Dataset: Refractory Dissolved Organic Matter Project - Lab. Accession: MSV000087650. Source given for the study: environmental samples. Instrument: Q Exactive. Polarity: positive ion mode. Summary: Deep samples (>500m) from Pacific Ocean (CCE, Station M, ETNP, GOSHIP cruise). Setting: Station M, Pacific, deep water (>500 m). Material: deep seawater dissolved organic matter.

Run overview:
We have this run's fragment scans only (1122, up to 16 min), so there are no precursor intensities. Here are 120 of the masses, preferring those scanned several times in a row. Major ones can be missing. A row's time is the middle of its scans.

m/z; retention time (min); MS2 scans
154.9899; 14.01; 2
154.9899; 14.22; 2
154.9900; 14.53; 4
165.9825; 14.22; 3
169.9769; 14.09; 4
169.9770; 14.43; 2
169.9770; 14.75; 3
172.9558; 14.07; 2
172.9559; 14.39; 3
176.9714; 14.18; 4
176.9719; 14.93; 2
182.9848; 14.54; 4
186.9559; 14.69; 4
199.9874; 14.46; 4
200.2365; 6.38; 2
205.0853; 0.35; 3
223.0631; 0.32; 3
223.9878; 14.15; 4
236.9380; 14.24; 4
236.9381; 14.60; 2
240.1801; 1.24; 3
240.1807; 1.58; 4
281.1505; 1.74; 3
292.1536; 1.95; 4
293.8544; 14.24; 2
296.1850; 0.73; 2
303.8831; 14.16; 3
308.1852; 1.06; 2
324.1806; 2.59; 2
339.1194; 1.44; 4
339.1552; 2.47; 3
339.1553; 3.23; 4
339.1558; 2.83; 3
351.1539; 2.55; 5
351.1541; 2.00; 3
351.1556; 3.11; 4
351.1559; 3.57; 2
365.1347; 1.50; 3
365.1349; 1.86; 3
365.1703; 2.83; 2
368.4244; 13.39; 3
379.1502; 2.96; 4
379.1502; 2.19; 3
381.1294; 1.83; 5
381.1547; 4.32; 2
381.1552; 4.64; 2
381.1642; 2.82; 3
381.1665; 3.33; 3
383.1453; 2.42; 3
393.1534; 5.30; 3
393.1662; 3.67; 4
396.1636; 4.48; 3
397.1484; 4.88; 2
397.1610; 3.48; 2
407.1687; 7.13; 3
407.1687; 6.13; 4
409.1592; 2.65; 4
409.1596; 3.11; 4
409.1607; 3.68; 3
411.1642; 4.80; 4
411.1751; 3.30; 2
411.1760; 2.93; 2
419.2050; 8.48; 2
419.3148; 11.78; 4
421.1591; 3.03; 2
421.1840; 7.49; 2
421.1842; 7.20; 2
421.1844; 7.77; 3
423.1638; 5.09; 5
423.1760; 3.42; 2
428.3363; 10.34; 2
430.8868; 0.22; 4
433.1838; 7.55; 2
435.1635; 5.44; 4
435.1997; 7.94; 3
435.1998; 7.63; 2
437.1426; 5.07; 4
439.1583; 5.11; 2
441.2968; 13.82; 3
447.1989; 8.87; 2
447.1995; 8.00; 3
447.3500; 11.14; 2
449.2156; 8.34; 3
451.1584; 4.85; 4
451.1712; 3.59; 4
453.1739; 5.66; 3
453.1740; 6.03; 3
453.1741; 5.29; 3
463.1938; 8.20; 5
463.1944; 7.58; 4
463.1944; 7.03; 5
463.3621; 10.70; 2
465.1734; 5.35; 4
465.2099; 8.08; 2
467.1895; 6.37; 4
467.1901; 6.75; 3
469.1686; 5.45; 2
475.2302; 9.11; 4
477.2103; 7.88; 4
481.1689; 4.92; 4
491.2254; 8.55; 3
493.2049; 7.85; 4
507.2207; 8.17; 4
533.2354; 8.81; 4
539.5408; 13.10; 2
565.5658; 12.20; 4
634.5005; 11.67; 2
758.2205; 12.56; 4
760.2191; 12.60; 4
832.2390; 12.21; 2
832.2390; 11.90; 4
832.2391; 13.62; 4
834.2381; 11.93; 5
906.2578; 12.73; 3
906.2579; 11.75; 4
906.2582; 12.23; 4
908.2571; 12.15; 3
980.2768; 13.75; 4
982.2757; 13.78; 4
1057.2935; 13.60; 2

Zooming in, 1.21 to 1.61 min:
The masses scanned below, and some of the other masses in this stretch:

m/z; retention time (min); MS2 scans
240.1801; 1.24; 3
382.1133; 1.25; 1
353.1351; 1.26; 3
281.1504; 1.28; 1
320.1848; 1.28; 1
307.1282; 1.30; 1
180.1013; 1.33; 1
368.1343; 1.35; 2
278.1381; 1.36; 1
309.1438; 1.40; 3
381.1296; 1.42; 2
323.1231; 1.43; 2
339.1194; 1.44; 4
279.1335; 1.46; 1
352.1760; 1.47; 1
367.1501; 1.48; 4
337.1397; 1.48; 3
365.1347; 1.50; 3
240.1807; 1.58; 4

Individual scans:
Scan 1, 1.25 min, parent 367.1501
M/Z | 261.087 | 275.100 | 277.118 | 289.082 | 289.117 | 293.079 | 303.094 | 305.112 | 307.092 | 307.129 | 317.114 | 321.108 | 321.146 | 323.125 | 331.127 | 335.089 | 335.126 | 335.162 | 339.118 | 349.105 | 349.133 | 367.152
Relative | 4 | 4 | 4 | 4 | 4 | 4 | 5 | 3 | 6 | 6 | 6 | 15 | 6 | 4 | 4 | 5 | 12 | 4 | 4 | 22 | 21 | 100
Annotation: Neutral losses: C2H4 to 339.118, 2 H2O to 331.127, C2H6O to 321.108, C2H4O2 to 307.129. No formula scored well. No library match.

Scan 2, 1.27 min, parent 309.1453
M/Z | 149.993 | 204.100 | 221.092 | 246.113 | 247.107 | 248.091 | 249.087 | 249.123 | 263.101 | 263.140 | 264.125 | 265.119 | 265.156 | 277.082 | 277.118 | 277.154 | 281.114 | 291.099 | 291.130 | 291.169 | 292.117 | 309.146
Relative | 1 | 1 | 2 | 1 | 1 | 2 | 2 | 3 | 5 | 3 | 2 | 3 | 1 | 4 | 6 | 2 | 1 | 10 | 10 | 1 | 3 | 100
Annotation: Neutral losses: NH3 to 292.117, CH4O to 277.118, CH2O2 to 263.140, C2H4O2 to 249.123. No formula scored well. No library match.

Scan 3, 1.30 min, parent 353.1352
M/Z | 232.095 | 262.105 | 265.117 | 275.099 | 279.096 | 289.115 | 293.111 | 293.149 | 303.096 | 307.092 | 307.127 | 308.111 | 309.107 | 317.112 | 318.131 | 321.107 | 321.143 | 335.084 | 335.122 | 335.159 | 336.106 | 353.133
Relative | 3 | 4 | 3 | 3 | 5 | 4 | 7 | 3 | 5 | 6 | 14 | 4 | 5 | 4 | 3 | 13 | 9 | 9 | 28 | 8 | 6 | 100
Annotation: Tentative composition C16H21N2O7+. This scan alone may not settle the call.
Peak assignments: 262.105: C14H16NO4+ loss of C2H5NO3 | 265.117: C13H17N2O4+ loss of C3H4O3 | 275.099: C11H17NO7+• | 279.096: C13H15N2O5+ loss of C3H6O2 | 289.115: C12H19NO7+• | 293.111: C14H17N2O5+ loss of C2H4O2 | 303.096: C15H15N2O5+ | 307.092: C14H15N2O6+ loss of C2H6O | 307.127: C15H19N2O5+ loss of CH2O2 | 308.111: C15H18NO6+ loss of CH3NO | 309.107: C14H17N2O6+ loss of C2H4O | 317.112: C16H17N2O5+ loss of 2 H2O | 321.107: C15H17N2O6+ loss of CH4O | 335.122: C16H19N2O6+ loss of H2O | 336.106: C16H18NO7+ loss of NH3 | 353.133: C16H21N2O7+ precursor

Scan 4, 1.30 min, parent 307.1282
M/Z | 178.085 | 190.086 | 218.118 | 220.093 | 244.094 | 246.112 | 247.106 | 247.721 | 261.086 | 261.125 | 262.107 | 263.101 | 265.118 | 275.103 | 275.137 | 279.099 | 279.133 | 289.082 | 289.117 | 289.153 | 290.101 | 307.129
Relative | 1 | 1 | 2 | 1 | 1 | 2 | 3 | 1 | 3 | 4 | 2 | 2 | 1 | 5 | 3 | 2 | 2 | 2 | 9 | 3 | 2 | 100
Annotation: Ion formula C15H19N2O5+; adduct and structure open.
Peak assignments: 178.085: C10H12NO2+ | 190.086: C11H12NO2+ | 218.118: C13H16NO2+ loss of C2H3NO3 | 246.112: C14H16NO3+ loss of CH3NO2 | 247.106: C13H15N2O3+ loss of C2H4O2 | 261.086: C13H13N2O4+ loss of C2H6O | 262.107: C14H16NO4+ loss of CH3NO | 263.101: C13H15N2O4+ loss of C2H4O | 265.118: C13H17N2O4+ loss of C2H2O | 279.133: C14H19N2O4+ loss of CO | 289.117: C15H17N2O4+ loss of H2O | 290.101: C15H16NO5+ loss of NH3 | 307.129: C15H19N2O5+ precursor

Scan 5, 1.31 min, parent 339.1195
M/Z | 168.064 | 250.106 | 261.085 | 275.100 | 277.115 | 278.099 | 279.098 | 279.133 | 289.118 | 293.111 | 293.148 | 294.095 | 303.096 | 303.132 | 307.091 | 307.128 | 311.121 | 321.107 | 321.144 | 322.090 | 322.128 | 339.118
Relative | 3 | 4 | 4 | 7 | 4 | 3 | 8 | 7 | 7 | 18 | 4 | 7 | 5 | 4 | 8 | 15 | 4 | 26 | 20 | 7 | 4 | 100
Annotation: Tentative composition C15H19N2O7+. This scan alone may not settle the call.
Peak assignments: 250.106: C13H16NO4+ loss of C2H3NO3 | 275.100: C11H17NO7+• | 293.111: C14H17N2O5+ loss of CH2O2 | 294.095: C14H16NO6+ loss of CH3NO | 303.096: C15H15N2O5+ loss of 2 H2O | 307.091: C14H15N2O6+ loss of CH4O | 321.107: C15H17N2O6+ loss of H2O | 322.090: C15H16NO7+ loss of NH3 | 339.118: C15H19N2O7+ precursor

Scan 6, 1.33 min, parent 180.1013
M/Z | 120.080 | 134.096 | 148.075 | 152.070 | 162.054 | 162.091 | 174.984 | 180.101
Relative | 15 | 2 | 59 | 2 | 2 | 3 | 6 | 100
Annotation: Ion formula C10H14NO2+; adduct and structure open.
Peak assignments: 120.080: C8H10N+ loss of C2H4O2 | 148.075: C9H10NO+ loss of CH4O | 162.091: C10H12NO+ loss of H2O | 180.101: C10H14NO2+ precursor

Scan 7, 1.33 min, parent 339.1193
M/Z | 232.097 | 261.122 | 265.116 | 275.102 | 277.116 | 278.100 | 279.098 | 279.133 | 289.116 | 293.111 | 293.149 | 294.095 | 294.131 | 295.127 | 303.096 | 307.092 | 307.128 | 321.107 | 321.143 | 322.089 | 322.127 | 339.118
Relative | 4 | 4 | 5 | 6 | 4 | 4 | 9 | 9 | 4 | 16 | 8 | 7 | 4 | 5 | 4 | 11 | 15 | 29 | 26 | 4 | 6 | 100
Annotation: Tentative composition C15H19N2O7+. This scan alone may not settle the call.
Peak assignments: 261.122: C14H17N2O3+ loss of CH2O4 | 265.116: C13H17N2O4+ loss of C2H2O3 | 275.102: C14H15N2O4+ loss of CH2O2 + H2O | 279.098: C13H15N2O5+ loss of C2H4O2 | 293.111: C14H17N2O5+ loss of CH2O2 | 294.095: C14H16NO6+ loss of CH3NO | 295.127: C14H19N2O5+ loss of CO2 | 303.096: C15H15N2O5+ loss of 2 H2O | 307.092: C14H15N2O6+ loss of CH4O | 321.107: C15H17N2O6+ loss of H2O | 339.118: C15H19N2O7+ precursor

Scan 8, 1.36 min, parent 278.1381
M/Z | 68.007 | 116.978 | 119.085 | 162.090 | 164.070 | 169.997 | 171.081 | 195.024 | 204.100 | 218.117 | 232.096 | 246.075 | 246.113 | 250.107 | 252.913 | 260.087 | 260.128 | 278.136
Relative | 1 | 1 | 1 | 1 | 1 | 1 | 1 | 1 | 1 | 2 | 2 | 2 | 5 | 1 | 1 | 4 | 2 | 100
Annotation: Tentative composition C15H20NO4+.

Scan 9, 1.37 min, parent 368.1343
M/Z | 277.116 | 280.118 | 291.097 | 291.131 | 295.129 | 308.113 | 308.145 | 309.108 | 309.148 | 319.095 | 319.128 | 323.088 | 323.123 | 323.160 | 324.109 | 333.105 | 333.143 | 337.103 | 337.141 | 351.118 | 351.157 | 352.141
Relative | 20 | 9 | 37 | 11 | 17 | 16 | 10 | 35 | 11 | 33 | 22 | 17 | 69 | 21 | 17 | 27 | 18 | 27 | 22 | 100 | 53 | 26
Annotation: Reads as metal adduct ion.

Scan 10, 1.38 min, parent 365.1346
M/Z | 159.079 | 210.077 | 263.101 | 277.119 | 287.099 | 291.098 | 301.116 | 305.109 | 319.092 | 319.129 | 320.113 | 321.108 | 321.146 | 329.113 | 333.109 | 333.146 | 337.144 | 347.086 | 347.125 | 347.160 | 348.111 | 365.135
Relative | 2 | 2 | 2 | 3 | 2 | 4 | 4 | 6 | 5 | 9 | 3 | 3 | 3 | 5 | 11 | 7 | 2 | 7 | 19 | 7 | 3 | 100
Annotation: Neutral losses: 2 H2O to 329.113, CH3NO to 320.113, CH2O2 to 319.129, C2H6O to 319.092. Ranked ion formulas (unconfirmed): C20H22NaO5+, score 0.13. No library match.

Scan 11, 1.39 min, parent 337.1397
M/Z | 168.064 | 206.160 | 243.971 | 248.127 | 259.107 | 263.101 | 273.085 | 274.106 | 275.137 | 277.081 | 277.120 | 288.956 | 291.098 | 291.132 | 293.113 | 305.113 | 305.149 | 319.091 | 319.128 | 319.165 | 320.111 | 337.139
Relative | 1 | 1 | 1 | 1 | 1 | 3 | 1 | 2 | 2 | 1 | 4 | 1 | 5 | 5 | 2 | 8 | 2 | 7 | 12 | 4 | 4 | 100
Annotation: Tentative composition C16H21N2O6+.
Peak assignments: 168.064: C8H10NO3+ | 248.127: C14H18NO3+ loss of C2H3NO3 | 259.107: C14H15N2O3+ loss of C2H6O3 | 263.101: C13H15N2O4+ loss of C3H6O2 | 273.085: C14H13N2O4+ | 274.106: C15H16NO4+ loss of CH5NO2 | 277.081: C13H13N2O5+ loss of C3H8O | 291.132: C15H19N2O4+ loss of CH2O2 | 293.113: C14H17N2O5+ loss of C2H4O | 305.113: C15H17N2O5+ loss of CH4O | 319.128: C16H19N2O5+ loss of H2O | 320.111: C16H18NO6+ loss of NH3 | 337.139: C16H21N2O6+ precursor

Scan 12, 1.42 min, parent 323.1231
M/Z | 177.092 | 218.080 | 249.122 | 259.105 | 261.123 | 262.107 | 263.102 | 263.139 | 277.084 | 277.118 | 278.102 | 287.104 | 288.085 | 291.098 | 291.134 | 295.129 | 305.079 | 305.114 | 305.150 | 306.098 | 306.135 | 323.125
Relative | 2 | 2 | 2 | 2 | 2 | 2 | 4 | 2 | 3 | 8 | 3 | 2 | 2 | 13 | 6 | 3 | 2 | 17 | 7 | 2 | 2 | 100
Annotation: Neutral losses: CO to 295.129, CH3NO to 278.102, CH2O2 to 277.118, C2H4O2 to 263.102. No formula scored well. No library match.

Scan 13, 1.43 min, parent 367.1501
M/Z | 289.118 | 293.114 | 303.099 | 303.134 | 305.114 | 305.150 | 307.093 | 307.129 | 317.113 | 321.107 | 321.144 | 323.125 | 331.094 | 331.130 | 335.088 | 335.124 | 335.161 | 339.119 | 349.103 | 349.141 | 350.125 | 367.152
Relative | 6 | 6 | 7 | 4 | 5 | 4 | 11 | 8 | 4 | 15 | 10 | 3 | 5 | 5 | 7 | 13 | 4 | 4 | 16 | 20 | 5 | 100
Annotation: Neutral losses: CH4O to 335.124, CH2O2 to 321.144, C2H6O to 321.107, C2H4O2 to 307.129. No formula scored well. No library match.

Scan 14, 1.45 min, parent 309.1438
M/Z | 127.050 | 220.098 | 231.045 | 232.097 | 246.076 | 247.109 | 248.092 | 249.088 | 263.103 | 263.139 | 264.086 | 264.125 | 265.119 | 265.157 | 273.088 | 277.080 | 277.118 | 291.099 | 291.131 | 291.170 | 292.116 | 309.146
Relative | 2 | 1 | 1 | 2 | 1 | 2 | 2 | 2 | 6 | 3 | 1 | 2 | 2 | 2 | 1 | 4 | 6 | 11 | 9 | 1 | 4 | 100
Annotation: Neutral losses: NH3 to 292.116, CH4O to 277.118, C2H7N to 264.086, CH2O2 to 263.139. Low-mass fragments fit 127.050 C5H7N2O2+. No formula scored well. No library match.

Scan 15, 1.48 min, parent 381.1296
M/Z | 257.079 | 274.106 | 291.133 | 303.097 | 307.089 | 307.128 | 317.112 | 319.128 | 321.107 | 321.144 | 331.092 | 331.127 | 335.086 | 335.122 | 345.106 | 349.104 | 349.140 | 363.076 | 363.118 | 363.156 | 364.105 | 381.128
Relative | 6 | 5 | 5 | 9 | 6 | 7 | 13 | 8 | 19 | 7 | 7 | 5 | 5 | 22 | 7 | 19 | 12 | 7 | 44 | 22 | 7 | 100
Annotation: Tentative composition C20H22NaO6+. This scan alone may not settle the call.

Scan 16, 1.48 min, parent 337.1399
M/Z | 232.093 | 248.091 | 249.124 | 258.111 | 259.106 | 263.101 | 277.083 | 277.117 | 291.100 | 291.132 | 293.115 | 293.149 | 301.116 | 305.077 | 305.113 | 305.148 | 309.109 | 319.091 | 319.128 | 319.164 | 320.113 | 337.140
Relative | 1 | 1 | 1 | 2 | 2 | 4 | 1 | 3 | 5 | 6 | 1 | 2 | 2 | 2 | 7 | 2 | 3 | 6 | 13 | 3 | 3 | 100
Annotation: Tentative composition C16H21N2O6+.
Peak assignments: 248.091: C13H14NO4+ loss of C3H7NO2 | 258.111: C15H16NO3+ loss of CH5NO3 | 259.106: C14H15N2O3+ loss of C2H6O3 | 263.101: C13H15N2O4+ loss of C3H6O2 | 277.117: C14H17N2O4+ loss of C2H4O2 | 291.132: C15H19N2O4+ loss of CH2O2 | 293.149: C15H21N2O4+ loss of CO2 | 305.113: C15H17N2O5+ loss of CH4O | 319.128: C16H19N2O5+ loss of H2O | 337.140: C16H21N2O6+ precursor

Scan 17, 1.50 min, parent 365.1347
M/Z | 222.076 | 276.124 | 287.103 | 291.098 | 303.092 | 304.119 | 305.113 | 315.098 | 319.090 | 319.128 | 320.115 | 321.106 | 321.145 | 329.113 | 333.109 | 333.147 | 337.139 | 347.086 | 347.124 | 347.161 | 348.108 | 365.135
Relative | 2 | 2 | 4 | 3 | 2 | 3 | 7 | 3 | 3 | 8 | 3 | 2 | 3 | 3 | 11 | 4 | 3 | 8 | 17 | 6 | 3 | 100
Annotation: Neutral losses: NH3 to 348.108, H2O to 347.124, CH2O2 to 319.128, C2H4O2 to 305.113. No formula scored well. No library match.

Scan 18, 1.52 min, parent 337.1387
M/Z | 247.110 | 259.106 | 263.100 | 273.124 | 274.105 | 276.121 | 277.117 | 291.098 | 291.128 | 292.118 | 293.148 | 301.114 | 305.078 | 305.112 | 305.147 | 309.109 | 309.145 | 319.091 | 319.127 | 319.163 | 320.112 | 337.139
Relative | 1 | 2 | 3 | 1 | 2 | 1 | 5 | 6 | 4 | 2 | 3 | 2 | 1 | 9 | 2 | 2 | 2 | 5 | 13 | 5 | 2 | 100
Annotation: Tentative composition C16H21N2O6+. This scan alone may not settle the call.
Peak assignments: 259.106: C14H15N2O3+ loss of C2H6O3 | 277.117: C14H17N2O4+ loss of C2H4O2 | 292.118: C15H18NO5+ loss of CH3NO | 293.148: C15H21N2O4+ loss of CO2 | 305.112: C15H17N2O5+ loss of CH4O | 319.127: C16H19N2O5+ loss of H2O | 320.112: C16H18NO6+ loss of NH3 | 337.139: C16H21N2O6+ precursor

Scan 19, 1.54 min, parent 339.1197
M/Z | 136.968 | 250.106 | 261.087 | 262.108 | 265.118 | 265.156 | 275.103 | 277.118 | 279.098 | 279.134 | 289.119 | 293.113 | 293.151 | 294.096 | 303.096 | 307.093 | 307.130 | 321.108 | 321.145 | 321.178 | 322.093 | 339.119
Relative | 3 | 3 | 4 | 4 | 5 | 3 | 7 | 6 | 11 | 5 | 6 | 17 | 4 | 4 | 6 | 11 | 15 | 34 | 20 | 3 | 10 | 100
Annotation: Tentative composition C15H19N2O7+. This scan alone may not settle the call.
Peak assignments: 250.106: C13H16NO4+ loss of C2H3NO3 | 261.087: C13H13N2O4+ loss of C2H6O3 | 265.118: C13H17N2O4+ loss of C2H2O3 | 275.103: C14H15N2O4+ loss of CH2O2 + H2O | 277.118: C14H17N2O4+ loss of CH2O3 | 293.113: C14H17N2O5+ loss of CH2O2 | 294.096: C14H16NO6+ loss of CH3NO | 303.096: C15H15N2O5+ loss of 2 H2O | 321.108: C15H17N2O6+ loss of H2O | 339.119: C15H19N2O7+ precursor

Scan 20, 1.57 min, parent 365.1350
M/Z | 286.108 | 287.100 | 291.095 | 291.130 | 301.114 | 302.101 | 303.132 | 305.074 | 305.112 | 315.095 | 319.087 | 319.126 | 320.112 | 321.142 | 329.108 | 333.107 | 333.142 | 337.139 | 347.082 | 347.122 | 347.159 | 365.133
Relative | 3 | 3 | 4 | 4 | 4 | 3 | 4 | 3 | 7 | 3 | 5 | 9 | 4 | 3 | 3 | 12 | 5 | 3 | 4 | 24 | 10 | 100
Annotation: Neutral losses: CO to 337.139, CH4O to 333.107, CH3NO to 320.112. No formula scored well. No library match.

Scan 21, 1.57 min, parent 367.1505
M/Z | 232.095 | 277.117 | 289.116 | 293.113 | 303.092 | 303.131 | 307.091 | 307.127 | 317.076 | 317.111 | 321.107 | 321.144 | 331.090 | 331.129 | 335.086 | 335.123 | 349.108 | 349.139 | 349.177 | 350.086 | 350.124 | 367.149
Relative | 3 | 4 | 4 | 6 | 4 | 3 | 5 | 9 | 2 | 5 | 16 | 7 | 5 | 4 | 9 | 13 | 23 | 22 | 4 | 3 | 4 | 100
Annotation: Tentative composition C17H23N2O7+. This scan alone may not settle the call.
Peak assignments: 232.095: C13H14NO3+ | 277.117: C14H17N2O4+ loss of C3H6O3 | 289.116: C15H17N2O4+ loss of C2H6O3 | 303.131: C13H21NO7+• | 307.091: C14H15N2O6+ loss of C3H8O | 307.127: C15H19N2O5+ loss of C2H4O2 | 317.111: C16H17N2O5+ | 321.107: C15H17N2O6+ loss of C2H6O | 321.144: C16H21N2O5+ loss of CH2O2 | 331.129: C17H19N2O5+ loss of 2 H2O | 335.123: C16H19N2O6+ loss of CH4O | 349.139: C17H21N2O6+ loss of H2O | 350.124: C17H20NO7+ loss of NH3 | 367.149: C17H23N2O7+ precursor

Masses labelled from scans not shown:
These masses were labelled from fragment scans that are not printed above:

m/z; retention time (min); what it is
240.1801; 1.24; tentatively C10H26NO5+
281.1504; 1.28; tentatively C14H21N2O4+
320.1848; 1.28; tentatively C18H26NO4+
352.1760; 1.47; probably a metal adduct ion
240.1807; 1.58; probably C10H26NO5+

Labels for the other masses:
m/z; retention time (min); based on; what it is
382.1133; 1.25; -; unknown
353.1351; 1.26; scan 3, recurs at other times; tentatively C16H21N2O7+ (perhaps background, or a peak's tail)
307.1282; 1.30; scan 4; C15H19N2O5+
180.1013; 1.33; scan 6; C10H14NO2+
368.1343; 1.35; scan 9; probably a metal adduct ion
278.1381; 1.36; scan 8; tentatively C15H20NO4+
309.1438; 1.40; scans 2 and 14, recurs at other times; unknown (perhaps background, or a peak's tail)
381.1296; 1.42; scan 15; tentatively C20H22NaO6+
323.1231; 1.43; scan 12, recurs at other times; unknown (perhaps background, or a peak's tail)
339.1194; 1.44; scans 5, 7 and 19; tentatively C15H19N2O7+
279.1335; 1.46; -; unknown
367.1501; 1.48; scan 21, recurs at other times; tentatively C17H23N2O7+ (perhaps background, or a peak's tail)
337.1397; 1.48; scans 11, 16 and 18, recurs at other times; tentatively C16H21N2O6+ (perhaps background, or a peak's tail)
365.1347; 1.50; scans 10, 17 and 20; unknown